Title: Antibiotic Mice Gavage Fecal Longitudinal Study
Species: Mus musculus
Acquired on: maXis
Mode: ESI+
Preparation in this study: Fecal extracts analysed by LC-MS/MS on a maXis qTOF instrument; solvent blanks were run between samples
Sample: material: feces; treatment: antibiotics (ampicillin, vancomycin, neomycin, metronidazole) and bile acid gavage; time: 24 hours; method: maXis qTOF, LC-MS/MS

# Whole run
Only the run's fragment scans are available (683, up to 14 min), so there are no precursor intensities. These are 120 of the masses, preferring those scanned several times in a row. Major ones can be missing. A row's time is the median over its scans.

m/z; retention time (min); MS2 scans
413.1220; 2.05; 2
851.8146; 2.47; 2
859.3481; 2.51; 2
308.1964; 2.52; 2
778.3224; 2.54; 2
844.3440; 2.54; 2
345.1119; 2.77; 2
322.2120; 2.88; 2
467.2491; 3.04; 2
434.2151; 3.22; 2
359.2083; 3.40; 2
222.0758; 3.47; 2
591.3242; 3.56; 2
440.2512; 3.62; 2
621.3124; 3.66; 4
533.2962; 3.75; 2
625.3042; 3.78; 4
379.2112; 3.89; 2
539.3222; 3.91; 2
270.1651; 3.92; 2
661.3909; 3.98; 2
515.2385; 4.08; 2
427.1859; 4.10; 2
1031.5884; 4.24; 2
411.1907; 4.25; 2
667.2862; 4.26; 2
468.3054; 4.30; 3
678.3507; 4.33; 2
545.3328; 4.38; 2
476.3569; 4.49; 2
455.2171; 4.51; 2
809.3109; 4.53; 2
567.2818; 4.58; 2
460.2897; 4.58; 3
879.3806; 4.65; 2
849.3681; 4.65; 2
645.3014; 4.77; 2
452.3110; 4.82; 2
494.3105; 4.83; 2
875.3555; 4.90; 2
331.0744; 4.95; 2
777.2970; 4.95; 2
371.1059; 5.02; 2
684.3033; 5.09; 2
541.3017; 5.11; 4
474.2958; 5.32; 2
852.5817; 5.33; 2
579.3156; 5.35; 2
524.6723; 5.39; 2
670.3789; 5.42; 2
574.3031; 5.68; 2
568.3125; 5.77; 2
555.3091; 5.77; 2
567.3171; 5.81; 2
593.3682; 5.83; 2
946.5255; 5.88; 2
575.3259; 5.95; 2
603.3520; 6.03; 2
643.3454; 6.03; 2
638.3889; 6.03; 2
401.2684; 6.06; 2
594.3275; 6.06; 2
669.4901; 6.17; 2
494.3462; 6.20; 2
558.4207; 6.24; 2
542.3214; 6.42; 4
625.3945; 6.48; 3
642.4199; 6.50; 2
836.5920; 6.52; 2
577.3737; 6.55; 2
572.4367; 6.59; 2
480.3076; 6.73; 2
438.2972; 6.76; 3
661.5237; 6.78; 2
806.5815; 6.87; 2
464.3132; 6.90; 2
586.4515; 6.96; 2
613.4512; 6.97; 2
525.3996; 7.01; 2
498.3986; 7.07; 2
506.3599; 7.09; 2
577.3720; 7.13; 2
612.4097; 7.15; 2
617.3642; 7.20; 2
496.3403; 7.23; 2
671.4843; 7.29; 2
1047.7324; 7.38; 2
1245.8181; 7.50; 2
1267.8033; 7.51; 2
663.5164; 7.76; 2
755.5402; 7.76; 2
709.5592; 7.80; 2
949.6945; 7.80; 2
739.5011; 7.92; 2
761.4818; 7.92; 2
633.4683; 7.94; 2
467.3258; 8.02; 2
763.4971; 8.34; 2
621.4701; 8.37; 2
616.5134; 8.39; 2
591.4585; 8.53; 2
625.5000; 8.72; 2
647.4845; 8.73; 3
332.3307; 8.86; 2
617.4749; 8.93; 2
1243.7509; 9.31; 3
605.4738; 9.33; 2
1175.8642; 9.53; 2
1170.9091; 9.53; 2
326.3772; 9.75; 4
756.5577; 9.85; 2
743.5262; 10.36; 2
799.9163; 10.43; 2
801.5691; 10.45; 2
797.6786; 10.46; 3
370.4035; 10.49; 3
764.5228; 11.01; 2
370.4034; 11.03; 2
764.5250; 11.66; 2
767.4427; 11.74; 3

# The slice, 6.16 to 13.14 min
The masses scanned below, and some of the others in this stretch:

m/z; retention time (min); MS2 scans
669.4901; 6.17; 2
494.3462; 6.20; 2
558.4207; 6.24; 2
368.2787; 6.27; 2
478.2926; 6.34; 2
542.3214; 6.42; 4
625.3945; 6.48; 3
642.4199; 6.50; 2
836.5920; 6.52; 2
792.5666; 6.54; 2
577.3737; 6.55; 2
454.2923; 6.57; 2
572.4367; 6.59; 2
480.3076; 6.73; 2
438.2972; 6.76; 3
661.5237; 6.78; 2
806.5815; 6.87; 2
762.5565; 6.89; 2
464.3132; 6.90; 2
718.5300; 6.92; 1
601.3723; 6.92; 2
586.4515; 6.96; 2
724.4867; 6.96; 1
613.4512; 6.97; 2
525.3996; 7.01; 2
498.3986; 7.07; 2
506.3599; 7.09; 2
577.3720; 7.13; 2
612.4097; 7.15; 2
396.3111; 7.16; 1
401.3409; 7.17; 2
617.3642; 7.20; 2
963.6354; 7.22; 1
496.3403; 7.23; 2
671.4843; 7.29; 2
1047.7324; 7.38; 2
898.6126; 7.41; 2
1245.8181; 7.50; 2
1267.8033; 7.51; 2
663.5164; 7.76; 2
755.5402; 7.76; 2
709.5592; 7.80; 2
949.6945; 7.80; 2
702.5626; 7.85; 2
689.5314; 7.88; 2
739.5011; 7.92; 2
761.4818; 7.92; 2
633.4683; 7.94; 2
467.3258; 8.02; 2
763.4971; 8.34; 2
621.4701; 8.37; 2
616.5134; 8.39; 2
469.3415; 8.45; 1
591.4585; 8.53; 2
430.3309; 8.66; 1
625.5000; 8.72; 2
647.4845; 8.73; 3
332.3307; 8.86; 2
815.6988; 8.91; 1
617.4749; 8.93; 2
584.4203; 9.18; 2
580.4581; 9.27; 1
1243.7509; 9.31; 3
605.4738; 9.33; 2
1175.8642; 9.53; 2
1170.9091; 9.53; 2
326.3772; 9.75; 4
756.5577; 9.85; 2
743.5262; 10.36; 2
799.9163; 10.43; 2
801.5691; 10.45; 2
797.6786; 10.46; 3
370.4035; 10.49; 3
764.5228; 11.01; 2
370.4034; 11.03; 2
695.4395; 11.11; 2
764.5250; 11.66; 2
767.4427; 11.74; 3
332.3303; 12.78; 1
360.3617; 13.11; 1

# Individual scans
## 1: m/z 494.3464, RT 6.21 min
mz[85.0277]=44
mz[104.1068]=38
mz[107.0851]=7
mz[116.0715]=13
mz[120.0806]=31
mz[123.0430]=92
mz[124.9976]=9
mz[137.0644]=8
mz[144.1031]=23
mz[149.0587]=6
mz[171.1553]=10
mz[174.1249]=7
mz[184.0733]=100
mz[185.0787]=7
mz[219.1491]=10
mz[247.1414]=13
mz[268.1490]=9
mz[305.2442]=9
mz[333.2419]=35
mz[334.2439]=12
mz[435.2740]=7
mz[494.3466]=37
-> [M+H]+ of CAR 21:4;O2, C28H47NO6 (rule-based lipid annotation).
Assigned peaks: m/z 494.3466 precursor; m/z 435.2740 C25H39O6+ loss of C3H9N; m/z 333.2419 C21H33O3+; m/z 149.0587 C9H9O2+; m/z 123.0430 C7H7O2+; m/z 120.0806 C8H10N+; m/z 116.0715 C5H10NO2+; m/z 107.0851 C8H11+; m/z 104.1068 C5H14NO+; m/z 85.0277 C4H5O2+

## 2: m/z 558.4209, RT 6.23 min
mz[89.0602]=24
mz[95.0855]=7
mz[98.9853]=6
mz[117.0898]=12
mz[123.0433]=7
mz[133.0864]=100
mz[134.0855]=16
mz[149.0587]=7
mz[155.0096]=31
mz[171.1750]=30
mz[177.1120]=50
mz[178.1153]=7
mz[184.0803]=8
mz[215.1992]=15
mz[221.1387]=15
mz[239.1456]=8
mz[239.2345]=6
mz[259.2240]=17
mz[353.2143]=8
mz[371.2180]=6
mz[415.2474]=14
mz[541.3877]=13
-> Ion C27H60NO10+, likely [M+NH4]+ of C27H56O10; structure open. Confidence 0.94. Likely class: Organooxygen compounds.
Assigned peaks: m/z 221.1387 C10H21O5+; m/z 177.1120 C8H17O4+; m/z 171.1750 C11H23O+; m/z 149.0587 C9H9O2+; m/z 133.0864 C6H13O3+; m/z 123.0433 C7H7O2+; m/z 95.0855 C7H11+; m/z 89.0602 C4H9O2+
Structure candidates for C27H56O10 [M+NH4]+, most likely first: 0.47 CCCCCCCCCOCCOCCOCCOCCOCCOCCOCCOCCOCCO; 0.53 not listed

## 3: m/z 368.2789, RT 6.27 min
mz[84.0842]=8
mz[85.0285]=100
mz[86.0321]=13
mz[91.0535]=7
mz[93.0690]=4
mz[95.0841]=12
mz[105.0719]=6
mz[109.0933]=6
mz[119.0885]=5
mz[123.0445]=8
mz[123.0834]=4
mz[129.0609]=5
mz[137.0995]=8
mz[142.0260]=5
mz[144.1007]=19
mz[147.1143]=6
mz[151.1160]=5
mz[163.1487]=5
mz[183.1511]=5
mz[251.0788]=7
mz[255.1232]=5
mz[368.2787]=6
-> The ion is C21H38NO4+. Confidence 0.97. Likely class: Fatty Acyls.
Assigned peaks: m/z 368.2787 precursor; m/z 163.1487 C12H19+; m/z 123.0445 C7H7O2+; m/z 93.0690 C7H9+; m/z 91.0535 C7H7+; m/z 85.0285 C4H5O2+

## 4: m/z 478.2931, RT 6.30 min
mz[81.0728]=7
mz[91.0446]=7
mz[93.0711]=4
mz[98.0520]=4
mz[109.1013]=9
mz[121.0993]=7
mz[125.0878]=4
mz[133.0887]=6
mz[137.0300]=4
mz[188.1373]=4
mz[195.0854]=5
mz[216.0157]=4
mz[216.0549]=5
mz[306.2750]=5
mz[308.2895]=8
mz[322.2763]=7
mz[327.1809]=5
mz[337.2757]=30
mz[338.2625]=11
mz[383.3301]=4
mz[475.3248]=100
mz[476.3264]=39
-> [M+H]+ of LPE 18:2, C23H44NO7P (rule-based lipid annotation).
Assigned peaks: m/z 109.1013 C8H13+

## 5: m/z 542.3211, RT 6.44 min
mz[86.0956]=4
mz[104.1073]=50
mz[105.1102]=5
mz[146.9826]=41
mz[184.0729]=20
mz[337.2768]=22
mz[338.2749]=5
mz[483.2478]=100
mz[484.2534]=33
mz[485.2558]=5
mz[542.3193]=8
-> Ion C26H50NNaO7P+, likely [M+Na]+ of C26H50NO7P; structure open. Confidence 0.99. Likely class: Glycerophospholipids.
Assigned peaks: m/z 542.3193 precursor; m/z 483.2478 C23H41NaO7P+ loss of C3H9N; m/z 337.2768 C24H35N+•; m/z 146.9826 C2H5NaO4P+; m/z 104.1073 C5H14NO+; m/z 86.0956 C5H12N+

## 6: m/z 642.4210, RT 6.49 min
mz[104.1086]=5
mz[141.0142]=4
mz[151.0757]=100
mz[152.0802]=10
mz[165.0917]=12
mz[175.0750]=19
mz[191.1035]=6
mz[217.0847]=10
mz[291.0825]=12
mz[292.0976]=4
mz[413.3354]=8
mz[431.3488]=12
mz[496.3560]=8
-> Ion C34H60NO10+, likely [M+NH4]+ of C34H56O10; structure open. Confidence 0.90. Likely class: Prenol lipids.
Assigned peaks: m/z 292.0976 C18H14NO3+; m/z 217.0847 C13H13O3+; m/z 175.0750 C11H11O2+; m/z 165.0917 C10H13O2+; m/z 151.0757 C9H11O2+

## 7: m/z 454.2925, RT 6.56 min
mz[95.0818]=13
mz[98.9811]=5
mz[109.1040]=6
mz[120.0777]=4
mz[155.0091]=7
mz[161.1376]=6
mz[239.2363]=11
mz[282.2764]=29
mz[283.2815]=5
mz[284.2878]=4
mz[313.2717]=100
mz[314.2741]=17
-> Fragments are those of a lysophosphatidylethanolamine. Mass fits LPE 16:0, C21H44NO7P, as [M+H]+.
Assigned peaks: m/z 239.2363 C16H31O+

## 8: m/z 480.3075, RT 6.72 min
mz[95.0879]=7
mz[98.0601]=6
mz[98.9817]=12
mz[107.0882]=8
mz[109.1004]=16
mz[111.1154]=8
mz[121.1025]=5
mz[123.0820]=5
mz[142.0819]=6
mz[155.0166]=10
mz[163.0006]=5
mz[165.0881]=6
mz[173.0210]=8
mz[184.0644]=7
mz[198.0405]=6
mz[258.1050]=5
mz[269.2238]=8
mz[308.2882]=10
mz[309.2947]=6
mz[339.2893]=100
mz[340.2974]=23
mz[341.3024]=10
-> Level 3: LPE 18:1 | C23H46NO7P | [M+H]+.
Assigned peaks: m/z 339.2893 C21H39O3+; m/z 173.0210 C3H10O6P+; m/z 163.0006 CH8O7P+; m/z 109.1004 C8H13+; m/z 98.0601 C5H8NO+

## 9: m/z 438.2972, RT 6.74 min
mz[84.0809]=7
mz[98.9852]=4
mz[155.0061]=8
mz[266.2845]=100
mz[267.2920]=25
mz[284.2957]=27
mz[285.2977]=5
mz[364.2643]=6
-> Ion C21H45NO6P+, likely [M+H]+ of C21H44NO6P; structure open. Confidence 0.95. Likely class: Glycerophospholipids.
Assigned peaks: m/z 284.2957 C18H38NO+; m/z 266.2845 C18H36N+; m/z 84.0809 C5H10N+

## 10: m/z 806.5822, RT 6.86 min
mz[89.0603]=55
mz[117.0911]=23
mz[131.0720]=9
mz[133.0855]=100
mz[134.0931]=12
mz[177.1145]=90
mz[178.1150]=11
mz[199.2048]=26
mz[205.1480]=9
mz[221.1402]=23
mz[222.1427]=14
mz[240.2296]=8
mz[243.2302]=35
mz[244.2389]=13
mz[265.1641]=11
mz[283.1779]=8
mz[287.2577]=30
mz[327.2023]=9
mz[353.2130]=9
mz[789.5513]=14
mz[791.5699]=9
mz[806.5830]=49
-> The ion is C39H84NO15+. Confidence 0.96. Likely class: Organooxygen compounds.
Assigned peaks: m/z 806.5830 precursor; m/z 327.2023 C14H31O8+; m/z 287.2577 C17H35O3+; m/z 265.1641 C12H25O6+; m/z 221.1402 C13H19NO2+•; m/z 199.2048 C13H27O+; m/z 177.1145 C11H15NO+•; m/z 133.0855 C6H13O3+; m/z 117.0911 C6H13O2+; m/z 89.0603 C4H9O2+

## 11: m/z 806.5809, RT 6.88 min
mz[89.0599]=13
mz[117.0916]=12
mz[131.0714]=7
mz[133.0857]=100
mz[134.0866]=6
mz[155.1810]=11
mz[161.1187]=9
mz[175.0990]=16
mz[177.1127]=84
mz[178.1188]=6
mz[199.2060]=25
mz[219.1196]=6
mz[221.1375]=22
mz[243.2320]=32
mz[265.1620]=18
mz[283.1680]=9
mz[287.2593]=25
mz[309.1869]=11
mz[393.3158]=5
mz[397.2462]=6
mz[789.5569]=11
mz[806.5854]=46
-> Ion C39H84NO15+, likely [M+NH4]+ of C39H80O15; structure open. Confidence 0.94. Likely class: Organooxygen compounds.
Assigned peaks: m/z 806.5854 precursor; m/z 789.5569 C39H81O15+ loss of NH3; m/z 393.3158 C28H41O+; m/z 287.2593 C17H35O3+; m/z 283.1680 C19H23O2+; m/z 243.2320 C15H31O2+; m/z 221.1375 C10H21O5+; m/z 199.2060 C13H27O+; m/z 177.1127 C8H17O4+; m/z 175.0990 C11H13NO+•; m/z 133.0857 C6H13O3+; m/z 117.0916 C6H13O2+; m/z 89.0599 C4H9O2+
Structure candidates for C39H80O15 [M+NH4]+, most likely first: 0.46 CCCCCCCCCCCOCCOCCOCCOCCOCCOCCOCCOCCOCCOCCOCCOCCOCCOCCO; 0.03 CCCCCCCCC(C)COCCOCCOCCOCCOCCOCCOCCOCCOCCOCCOCCOCCOCCOCCO (in silico); 0.51 not listed

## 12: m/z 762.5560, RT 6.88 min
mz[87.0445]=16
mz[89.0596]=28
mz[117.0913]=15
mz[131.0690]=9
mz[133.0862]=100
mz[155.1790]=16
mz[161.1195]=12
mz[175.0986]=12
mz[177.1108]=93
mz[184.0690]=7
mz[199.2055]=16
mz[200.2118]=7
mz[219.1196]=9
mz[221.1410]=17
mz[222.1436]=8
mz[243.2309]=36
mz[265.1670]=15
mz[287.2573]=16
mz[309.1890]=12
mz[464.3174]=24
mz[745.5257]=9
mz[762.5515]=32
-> Ion C37H80NO14+, likely [M+NH4]+ of C37H76O14; structure open. Confidence 0.92. Likely class: Organooxygen compounds.
Assigned peaks: m/z 762.5515 precursor; m/z 309.1890 C14H29O7+; m/z 287.2573 C17H35O3+; m/z 265.1670 C15H23NO3+•; m/z 243.2309 C15H31O2+; m/z 221.1410 C13H19NO2+•; m/z 199.2055 C13H27O+; m/z 175.0986 C11H13NO+•; m/z 161.1195 C11H15N+•; m/z 155.1790 C11H23+; m/z 133.0862 C6H13O3+; m/z 117.0913 C6H13O2+; m/z 89.0596 C4H9O2+; m/z 87.0445 C4H7O2+
Structure candidates for C37H76O14 [M+NH4]+, most likely first: 0.50 CCCCCCCCCCCOCCOCCOCCOCCOCCOCCOCCOCCOCCOCCOCCOCCOCCO; 0.50 not listed

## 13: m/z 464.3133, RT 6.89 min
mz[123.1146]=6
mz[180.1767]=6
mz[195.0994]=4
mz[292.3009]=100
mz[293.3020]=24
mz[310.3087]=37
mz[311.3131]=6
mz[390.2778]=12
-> Ion C23H47NO6P+, likely [M+H]+ of C23H46NO6P; structure open. Confidence 0.94. Likely class: Glycerophospholipids.
Assigned peaks: m/z 390.2778 C20H41NO4P+ loss of C3H6O2; m/z 310.3087 C20H40NO+; m/z 292.3009 C20H38N+
Structure candidates for C23H46NO6P [M+H]+, most likely first: 0.14 CCCCCC=CCC=CCCCCCCCCNCCOP(=O)(O)OCC(O)CO (in silico); 0.86 not listed

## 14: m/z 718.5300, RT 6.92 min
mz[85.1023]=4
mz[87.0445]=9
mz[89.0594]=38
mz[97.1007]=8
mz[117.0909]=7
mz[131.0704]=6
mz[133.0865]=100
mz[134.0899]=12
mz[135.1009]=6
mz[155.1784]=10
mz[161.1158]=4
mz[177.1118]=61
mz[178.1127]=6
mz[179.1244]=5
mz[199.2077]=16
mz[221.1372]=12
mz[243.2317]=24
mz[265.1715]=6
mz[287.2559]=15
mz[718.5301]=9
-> Ion C35H76NO13+, likely [M+NH4]+ of C35H72O13; structure open. Confidence 0.95. Likely class: Organooxygen compounds.
Assigned peaks: m/z 718.5301 precursor; m/z 243.2317 C15H31O2+; m/z 221.1372 C10H21O5+; m/z 177.1118 C8H17O4+; m/z 155.1784 C11H23+; m/z 135.1009 C6H15O3+; m/z 133.0865 C6H13O3+; m/z 131.0704 C6H11O3+; m/z 117.0909 C6H13O2+; m/z 97.1007 C7H13+; m/z 89.0594 C4H9O2+; m/z 87.0445 C4H7O2+
Structure candidates for C35H72O13 [M+NH4]+, most likely first: 0.43 CCCCCCCCCCCOCCOCCOCCOCCOCCOCCOCCOCCOCCOCCOCCOCCO; 0.57 not listed

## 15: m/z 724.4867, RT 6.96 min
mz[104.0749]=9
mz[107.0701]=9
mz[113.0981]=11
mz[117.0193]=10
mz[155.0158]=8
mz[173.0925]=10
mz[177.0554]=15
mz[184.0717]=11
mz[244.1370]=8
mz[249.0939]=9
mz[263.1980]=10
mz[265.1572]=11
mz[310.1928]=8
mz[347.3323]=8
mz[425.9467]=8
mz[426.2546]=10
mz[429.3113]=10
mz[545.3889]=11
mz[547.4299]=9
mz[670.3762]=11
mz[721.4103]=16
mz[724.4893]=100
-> [M+H]+ of PC 32:5, C40H70NO8P (rule-based lipid annotation). Sum composition; the individual chains are not resolved.
Assigned peaks: m/z 724.4893 precursor; m/z 429.3113 C24H46O4P+; m/z 426.2546 C23H39O5P+•; m/z 347.3323 C24H43O+; m/z 177.0554 C10H9O3+; m/z 107.0701 C4H11O3+

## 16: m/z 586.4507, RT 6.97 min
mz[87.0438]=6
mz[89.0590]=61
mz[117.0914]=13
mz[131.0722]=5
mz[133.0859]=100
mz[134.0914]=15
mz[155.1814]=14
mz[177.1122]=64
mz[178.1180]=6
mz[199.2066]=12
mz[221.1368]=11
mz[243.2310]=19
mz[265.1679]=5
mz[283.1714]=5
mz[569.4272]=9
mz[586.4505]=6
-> Tentatively CCCCCCCCCCCOCCOCCOCCOCCOCCOCCOCCOCCOCCO or a related isomer (C29H60O10, [M+NH4]+). Confidence 0.66. Likely class: Organooxygen compounds.
Assigned peaks: m/z 586.4505 precursor; m/z 569.4272 C29H61O10+ loss of NH3; m/z 243.2310 C15H31O2+; m/z 199.2066 C13H27O+; m/z 177.1122 C8H17O4+; m/z 133.0859 C6H13O3+; m/z 117.0914 C6H13O2+; m/z 89.0590 C4H9O2+; m/z 87.0438 C4H7O2+

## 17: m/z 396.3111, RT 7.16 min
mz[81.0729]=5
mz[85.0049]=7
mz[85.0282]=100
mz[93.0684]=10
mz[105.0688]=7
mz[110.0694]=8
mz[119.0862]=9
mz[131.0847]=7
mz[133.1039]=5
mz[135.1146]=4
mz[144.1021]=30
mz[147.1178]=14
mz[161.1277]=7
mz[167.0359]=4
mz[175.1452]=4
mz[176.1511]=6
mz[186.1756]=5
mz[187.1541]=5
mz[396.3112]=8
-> The ion is C23H42NO4+. Confidence 1.00. Likely class: Fatty Acyls.
Assigned peaks: m/z 396.3112 precursor; m/z 144.1021 C7H14NO2+; m/z 131.0847 C10H11+; m/z 119.0862 C9H11+; m/z 85.0282 C4H5O2+

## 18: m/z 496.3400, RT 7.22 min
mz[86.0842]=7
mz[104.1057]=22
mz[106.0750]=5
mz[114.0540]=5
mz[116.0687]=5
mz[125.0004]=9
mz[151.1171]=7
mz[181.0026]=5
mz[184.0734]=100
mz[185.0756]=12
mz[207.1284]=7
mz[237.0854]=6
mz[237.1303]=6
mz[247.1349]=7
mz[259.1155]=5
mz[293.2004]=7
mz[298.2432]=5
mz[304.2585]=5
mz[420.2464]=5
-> Level 3: LPC 16:0 | C24H50NO7P | [M+H]+.
Assigned peaks: m/z 184.0734 C5H15NO4P+; m/z 125.0004 C2H6O4P+; m/z 114.0540 C5H8NO2+

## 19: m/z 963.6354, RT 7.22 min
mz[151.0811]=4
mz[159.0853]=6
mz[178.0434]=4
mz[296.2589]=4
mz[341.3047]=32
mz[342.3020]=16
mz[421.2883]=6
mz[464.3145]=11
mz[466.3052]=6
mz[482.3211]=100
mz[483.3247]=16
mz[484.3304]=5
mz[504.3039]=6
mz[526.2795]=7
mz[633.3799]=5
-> The ion is C46H97N2O14P2+. Confidence 0.95. Likely class: Glycerophospholipids.
Assigned peaks: m/z 342.3020 C20H40NO3+; m/z 341.3047 C21H41O3+; m/z 296.2589 C18H34NO2+

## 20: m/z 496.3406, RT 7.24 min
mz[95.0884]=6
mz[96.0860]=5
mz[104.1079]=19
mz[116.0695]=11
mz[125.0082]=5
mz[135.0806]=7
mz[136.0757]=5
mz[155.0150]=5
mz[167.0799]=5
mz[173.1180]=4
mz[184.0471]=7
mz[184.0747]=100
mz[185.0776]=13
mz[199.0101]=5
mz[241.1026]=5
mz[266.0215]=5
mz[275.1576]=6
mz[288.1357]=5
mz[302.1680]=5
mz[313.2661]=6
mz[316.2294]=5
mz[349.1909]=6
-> Level 3: LPC 16:0 | C24H50NO7P | [M+H]+.
Assigned peaks: m/z 184.0747 C12H10NO+; m/z 173.1180 C9H17O3+; m/z 136.0757 C8H10NO+; m/z 135.0806 C9H11O+; m/z 104.1079 C5H14NO+

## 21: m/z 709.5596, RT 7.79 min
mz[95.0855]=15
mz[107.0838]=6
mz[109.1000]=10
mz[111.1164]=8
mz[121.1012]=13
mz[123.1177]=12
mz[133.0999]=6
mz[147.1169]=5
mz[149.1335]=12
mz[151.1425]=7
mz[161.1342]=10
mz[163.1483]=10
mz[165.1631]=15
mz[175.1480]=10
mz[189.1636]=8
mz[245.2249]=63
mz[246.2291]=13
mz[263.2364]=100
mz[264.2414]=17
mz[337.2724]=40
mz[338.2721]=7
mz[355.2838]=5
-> The ion is C42H77O8+. Confidence 1.00.
Assigned peaks: m/z 355.2838 C21H39O4+; m/z 337.2724 C21H37O3+; m/z 263.2364 C18H31O+; m/z 189.1636 C14H21+; m/z 175.1480 C13H19+; m/z 165.1631 C12H21+; m/z 163.1483 C12H19+; m/z 147.1169 C11H15+; m/z 123.1177 C9H15+; m/z 121.1012 C9H13+; m/z 111.1164 C8H15+; m/z 95.0855 C7H11+

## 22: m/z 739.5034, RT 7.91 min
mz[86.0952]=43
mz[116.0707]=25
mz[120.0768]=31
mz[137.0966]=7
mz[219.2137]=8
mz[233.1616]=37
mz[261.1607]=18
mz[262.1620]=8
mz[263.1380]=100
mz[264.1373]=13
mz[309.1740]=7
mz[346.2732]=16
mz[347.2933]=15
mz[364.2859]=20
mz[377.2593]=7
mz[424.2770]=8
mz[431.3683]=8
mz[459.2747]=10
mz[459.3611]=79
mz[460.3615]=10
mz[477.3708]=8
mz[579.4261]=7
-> Ion C42H67N4O7+, likely [M+H]+ of C42H66N4O7; structure open. Confidence 0.95. Likely class: Carboxylic acids and derivatives.
Assigned peaks: m/z 459.3611 C33H47O+; m/z 459.2747 C27H39O6+; m/z 431.3683 C32H47+; m/z 377.2593 C25H33N2O+; m/z 364.2859 C22H38NO3+; m/z 347.2933 C23H39O2+; m/z 346.2732 C22H36NO2+; m/z 264.1373 C18H18NO+; m/z 263.1380 C14H19N2O3+; m/z 261.1607 C15H21N2O2+; m/z 233.1616 C9H21N4O3+; m/z 137.0966 C9H13O+; m/z 120.0768 C3H10N3O2+; m/z 116.0707 C5H10NO2+

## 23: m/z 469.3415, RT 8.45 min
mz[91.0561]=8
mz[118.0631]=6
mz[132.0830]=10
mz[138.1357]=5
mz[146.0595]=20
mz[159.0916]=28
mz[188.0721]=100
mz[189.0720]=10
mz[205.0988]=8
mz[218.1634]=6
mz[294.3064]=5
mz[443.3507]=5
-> Lipid FA 18:1 amide of tryptophan (C29H44N2O3, [M+H]+), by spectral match. (N-acyl amide).
Assigned peaks: m/z 159.0916 C10H11N2+; m/z 146.0595 C9H8NO+

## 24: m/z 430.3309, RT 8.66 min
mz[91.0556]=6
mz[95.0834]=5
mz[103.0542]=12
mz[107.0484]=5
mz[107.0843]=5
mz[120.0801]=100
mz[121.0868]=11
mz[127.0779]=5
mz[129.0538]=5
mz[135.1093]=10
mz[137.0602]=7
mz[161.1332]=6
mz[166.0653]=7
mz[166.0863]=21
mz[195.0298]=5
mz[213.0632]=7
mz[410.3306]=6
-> Ion C27H44NO3+, likely [M+H]+ of C27H43NO3; structure open. Confidence 0.94. Likely class: Carboxylic acids and derivatives.
Assigned peaks: m/z 166.0863 C9H12NO2+; m/z 166.0653 C12H8N+; m/z 161.1332 C12H17+; m/z 137.0602 C8H9O2+; m/z 129.0538 C6H9O3+; m/z 121.0868 C5H13O3+; m/z 120.0801 C8H10N+; m/z 107.0484 C7H7O+; m/z 103.0542 C8H7+

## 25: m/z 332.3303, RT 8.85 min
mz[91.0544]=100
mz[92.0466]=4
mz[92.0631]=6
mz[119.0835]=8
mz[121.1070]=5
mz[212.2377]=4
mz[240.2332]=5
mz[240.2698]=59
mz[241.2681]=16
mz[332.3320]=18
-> Benzyl-dimethyl-tetradecylammonium, CCCCCCCCCCCCCC[N+](C)(C)Cc1ccccc1 or a close isomer (C23H42N, [M]+). Confidence 0.96. Likely class: Benzene and substituted derivatives.
Assigned peaks: m/z 332.3320 precursor; m/z 240.2698 C16H34N+ loss of C7H8; m/z 212.2377 C14H30N+; m/z 91.0544 C7H7+

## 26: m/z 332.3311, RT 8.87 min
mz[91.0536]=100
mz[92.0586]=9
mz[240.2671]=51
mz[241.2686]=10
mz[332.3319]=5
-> Benzyl-dimethyl-tetradecylammonium, CCCCCCCCCCCCCC[N+](C)(C)Cc1ccccc1 or a close isomer (C23H42N, [M]+). Confidence 0.92. Likely class: Benzene and substituted derivatives. This scan alone may not settle the call.
Assigned peaks: m/z 332.3319 precursor; m/z 91.0536 C7H7+

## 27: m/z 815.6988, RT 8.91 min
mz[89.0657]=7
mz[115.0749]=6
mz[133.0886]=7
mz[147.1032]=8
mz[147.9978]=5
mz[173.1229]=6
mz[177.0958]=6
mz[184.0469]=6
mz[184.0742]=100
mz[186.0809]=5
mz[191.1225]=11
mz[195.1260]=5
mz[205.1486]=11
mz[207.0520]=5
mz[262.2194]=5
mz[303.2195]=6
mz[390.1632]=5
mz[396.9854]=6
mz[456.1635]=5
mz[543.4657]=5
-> Level 3: SM 42:1;O2 | C47H95N2O6P | [M+H]+.
Assigned peaks: m/z 543.4657 C31H64N2O3P+; m/z 207.0520 C6H12N2O4P+; m/z 184.0742 C5H15NO4P+; m/z 115.0749 C6H11O2+

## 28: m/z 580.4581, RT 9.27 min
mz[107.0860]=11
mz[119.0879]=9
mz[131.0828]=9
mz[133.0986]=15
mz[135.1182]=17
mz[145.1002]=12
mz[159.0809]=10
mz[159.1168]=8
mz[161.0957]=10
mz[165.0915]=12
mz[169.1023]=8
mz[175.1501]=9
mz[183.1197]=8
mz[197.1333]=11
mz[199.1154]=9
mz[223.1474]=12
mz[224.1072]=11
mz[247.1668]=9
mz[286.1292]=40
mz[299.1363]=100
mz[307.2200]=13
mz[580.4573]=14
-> Tentative composition C34H62NO6+. Confidence 0.55.
Assigned peaks: m/z 580.4573 precursor; m/z 299.1363 C14H21NO6+•; m/z 286.1292 C13H20NO6+; m/z 224.1072 C15H14NO+; m/z 223.1474 C17H19+; m/z 197.1333 C15H17+; m/z 165.0915 C10H13O2+; m/z 161.0957 C11H13O+; m/z 159.1168 C12H15+; m/z 159.0809 C11H11O+; m/z 145.1002 C11H13+; m/z 107.0860 C8H11+

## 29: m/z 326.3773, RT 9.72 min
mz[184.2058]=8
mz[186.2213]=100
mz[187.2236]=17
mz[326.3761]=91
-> Didecyl-dimethylammonium, CCCCCCCCCC[N+](C)(C)CCCCCCCCCC or a close isomer (C22H48N, [M]+). Confidence 0.96. Likely class: Organonitrogen compounds.
Assigned peaks: m/z 326.3761 precursor; m/z 186.2213 C12H28N+; m/z 184.2058 C12H26N+

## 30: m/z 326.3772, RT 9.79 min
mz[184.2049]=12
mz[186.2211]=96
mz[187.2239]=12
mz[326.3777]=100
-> Didecyl-dimethylammonium, CCCCCCCCCC[N+](C)(C)CCCCCCCCCC or a close isomer (C22H48N, [M]+). Confidence 0.96. Likely class: Organonitrogen compounds.
Assigned peaks: m/z 326.3777 precursor; m/z 186.2211 C12H28N+; m/z 184.2049 C12H26N+

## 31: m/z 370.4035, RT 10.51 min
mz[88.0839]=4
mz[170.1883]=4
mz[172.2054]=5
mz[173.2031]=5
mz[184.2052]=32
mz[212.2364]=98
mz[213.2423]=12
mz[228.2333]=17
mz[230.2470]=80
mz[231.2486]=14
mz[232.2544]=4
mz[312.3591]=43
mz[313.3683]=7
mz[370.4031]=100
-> Ion C24H52NO+, likely [M]+ of C24H52NO; structure open. Confidence 0.93. Likely class: Organonitrogen compounds.
Assigned peaks: m/z 370.4031 precursor; m/z 230.2470 C14H32NO+; m/z 228.2333 C14H30NO+; m/z 212.2364 C14H30N+; m/z 184.2052 C12H26N+; m/z 172.2054 C11H26N+
Structure candidates for C24H52NO [M]+, most likely first: 0.20 CCCCCCCCCC[N+](C)(CCCCCCCCCC)CC(C)O (in silico); 0.11 didecyl-(3-hydroxypropyl)-methylazanium, CCCCCCCCCC[N+](C)(CCCO)CCCCCCCCCC; 0.69 not listed

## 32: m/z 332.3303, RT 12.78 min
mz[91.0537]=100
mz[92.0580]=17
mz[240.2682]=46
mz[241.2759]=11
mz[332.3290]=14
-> Benzyl-dimethyl-tetradecylammonium, CCCCCCCCCCCCCC[N+](C)(C)Cc1ccccc1 or a close isomer (C23H42N, [M]+). Confidence 0.95. Likely class: Benzene and substituted derivatives.
Assigned peaks: m/z 332.3290 precursor; m/z 240.2682 C16H34N+ loss of C7H8; m/z 91.0537 C7H7+

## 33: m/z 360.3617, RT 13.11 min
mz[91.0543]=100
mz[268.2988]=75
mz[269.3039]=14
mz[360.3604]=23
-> Cetalkonium, CCCCCCCCCCCCCCCC[N+](C)(C)Cc1ccccc1 or a close isomer (C25H46N, [M]+). Confidence 0.97. Likely class: Benzene and substituted derivatives.
Assigned peaks: m/z 360.3604 precursor; m/z 268.2988 C18H38N+ loss of C7H8; m/z 91.0543 C7H7+

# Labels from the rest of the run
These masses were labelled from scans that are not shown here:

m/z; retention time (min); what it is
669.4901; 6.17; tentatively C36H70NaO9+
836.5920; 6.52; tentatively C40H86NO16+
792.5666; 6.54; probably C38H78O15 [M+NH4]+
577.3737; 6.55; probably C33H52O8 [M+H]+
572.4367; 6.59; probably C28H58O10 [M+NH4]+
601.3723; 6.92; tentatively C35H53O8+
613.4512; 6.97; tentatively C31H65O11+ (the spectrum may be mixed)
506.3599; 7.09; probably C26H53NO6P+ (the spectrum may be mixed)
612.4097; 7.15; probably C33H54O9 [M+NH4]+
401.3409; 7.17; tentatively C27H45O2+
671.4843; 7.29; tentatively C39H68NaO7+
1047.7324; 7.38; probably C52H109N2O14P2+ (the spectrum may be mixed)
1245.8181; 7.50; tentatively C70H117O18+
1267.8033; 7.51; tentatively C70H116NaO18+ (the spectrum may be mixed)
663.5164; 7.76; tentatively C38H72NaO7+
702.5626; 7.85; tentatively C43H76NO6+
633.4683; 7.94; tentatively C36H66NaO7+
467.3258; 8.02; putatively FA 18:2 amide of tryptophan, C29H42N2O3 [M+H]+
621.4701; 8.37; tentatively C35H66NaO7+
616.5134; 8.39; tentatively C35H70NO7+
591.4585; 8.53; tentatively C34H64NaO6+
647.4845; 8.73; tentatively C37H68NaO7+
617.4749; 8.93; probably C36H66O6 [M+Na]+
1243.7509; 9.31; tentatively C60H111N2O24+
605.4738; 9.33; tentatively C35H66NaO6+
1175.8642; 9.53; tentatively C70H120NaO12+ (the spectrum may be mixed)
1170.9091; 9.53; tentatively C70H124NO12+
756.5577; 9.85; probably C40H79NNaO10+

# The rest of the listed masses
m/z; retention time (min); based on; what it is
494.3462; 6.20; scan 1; CAR 21:4;O2, C28H47NO6 [M+H]+
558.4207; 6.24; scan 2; probably C27H56O10 [M+NH4]+
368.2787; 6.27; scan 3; C21H38NO4+
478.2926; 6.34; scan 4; LPE 18:2, C23H44NO7P [M+H]+
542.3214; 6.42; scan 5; probably C26H50NO7P [M+Na]+
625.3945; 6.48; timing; probably [M+H]+ of the molecule that gives 642.4199 (C34H56O10)
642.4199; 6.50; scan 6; probably C34H56O10 [M+NH4]+
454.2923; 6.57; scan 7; LPE 16:0, C21H44NO7P [M+H]+
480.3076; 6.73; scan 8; LPE 18:1, C23H46NO7P [M+H]+
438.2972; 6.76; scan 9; probably C21H44NO6P [M+H]+
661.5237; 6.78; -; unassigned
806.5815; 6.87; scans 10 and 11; probably C39H80O15 [M+NH4]+
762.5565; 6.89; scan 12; probably C37H76O14 [M+NH4]+
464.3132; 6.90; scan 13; probably C23H46NO6P [M+H]+
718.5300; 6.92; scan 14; probably C35H72O13 [M+NH4]+
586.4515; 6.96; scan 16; tentatively CCCCCCCCCCCOCCOCCOCCOCCOCCOCCOCCOCCOCCO or an isomer, C29H60O10 [M+NH4]+, usually a lab contaminant
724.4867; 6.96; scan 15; PC 32:5, C40H70NO8P [M+H]+
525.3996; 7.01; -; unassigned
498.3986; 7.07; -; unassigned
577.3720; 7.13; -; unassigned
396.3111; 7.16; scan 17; C23H42NO4+
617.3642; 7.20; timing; probably [M+Na]+ of the molecule that gives 612.4097 (C33H54O9)
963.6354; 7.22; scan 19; C46H97N2O14P2+
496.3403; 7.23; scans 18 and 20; LPC 16:0, C24H50NO7P [M+H]+
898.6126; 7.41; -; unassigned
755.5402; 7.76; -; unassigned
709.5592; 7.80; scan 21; C42H77O8+
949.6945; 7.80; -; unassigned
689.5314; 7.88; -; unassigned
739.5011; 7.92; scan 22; probably C42H66N4O7 [M+H]+
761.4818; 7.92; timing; probably [M+Na]+ of the molecule that gives 739.5011 (C42H66N4O7)
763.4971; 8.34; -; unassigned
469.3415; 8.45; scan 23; putatively FA 18:1 amide of tryptophan, C29H44N2O3 [M+H]+
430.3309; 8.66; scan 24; probably C27H43NO3 [M+H]+
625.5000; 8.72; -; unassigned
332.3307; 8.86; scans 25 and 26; Benzyl-dimethyl-tetradecylammonium or an isomer, C23H42N [M]+, usually a lab contaminant
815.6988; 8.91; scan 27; SM 42:1;O2, C47H95N2O6P [M+H]+
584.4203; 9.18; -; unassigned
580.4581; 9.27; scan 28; tentatively C34H62NO6+
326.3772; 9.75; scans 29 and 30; Didecyl-dimethylammonium or an isomer, C22H48N [M]+, usually a lab contaminant
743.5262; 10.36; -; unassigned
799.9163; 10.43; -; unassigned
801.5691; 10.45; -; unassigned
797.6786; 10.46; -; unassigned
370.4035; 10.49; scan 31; probably C24H52NO [M]+
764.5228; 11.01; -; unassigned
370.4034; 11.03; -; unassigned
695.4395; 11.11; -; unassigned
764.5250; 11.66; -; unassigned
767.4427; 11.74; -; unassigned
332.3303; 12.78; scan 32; Benzyl-dimethyl-tetradecylammonium or an isomer, C23H42N [M]+, usually a lab contaminant
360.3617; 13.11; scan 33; Cetalkonium or an isomer, C25H46N [M]+, usually a lab contaminant

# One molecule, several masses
- At 6.50 min, 2 masses probably come from one molecule, C34H56O10: 642.4199 [M+NH4]+ and 625.3945 [M+H]+.
- At 7.15 min, 2 masses probably come from one molecule, C33H54O9: 612.4097 [M+NH4]+ and 617.3642 [M+Na]+.
- At 7.92 min, 2 masses probably come from one molecule, C42H66N4O7: 739.5011 [M+H]+ and 761.4818 [M+Na]+.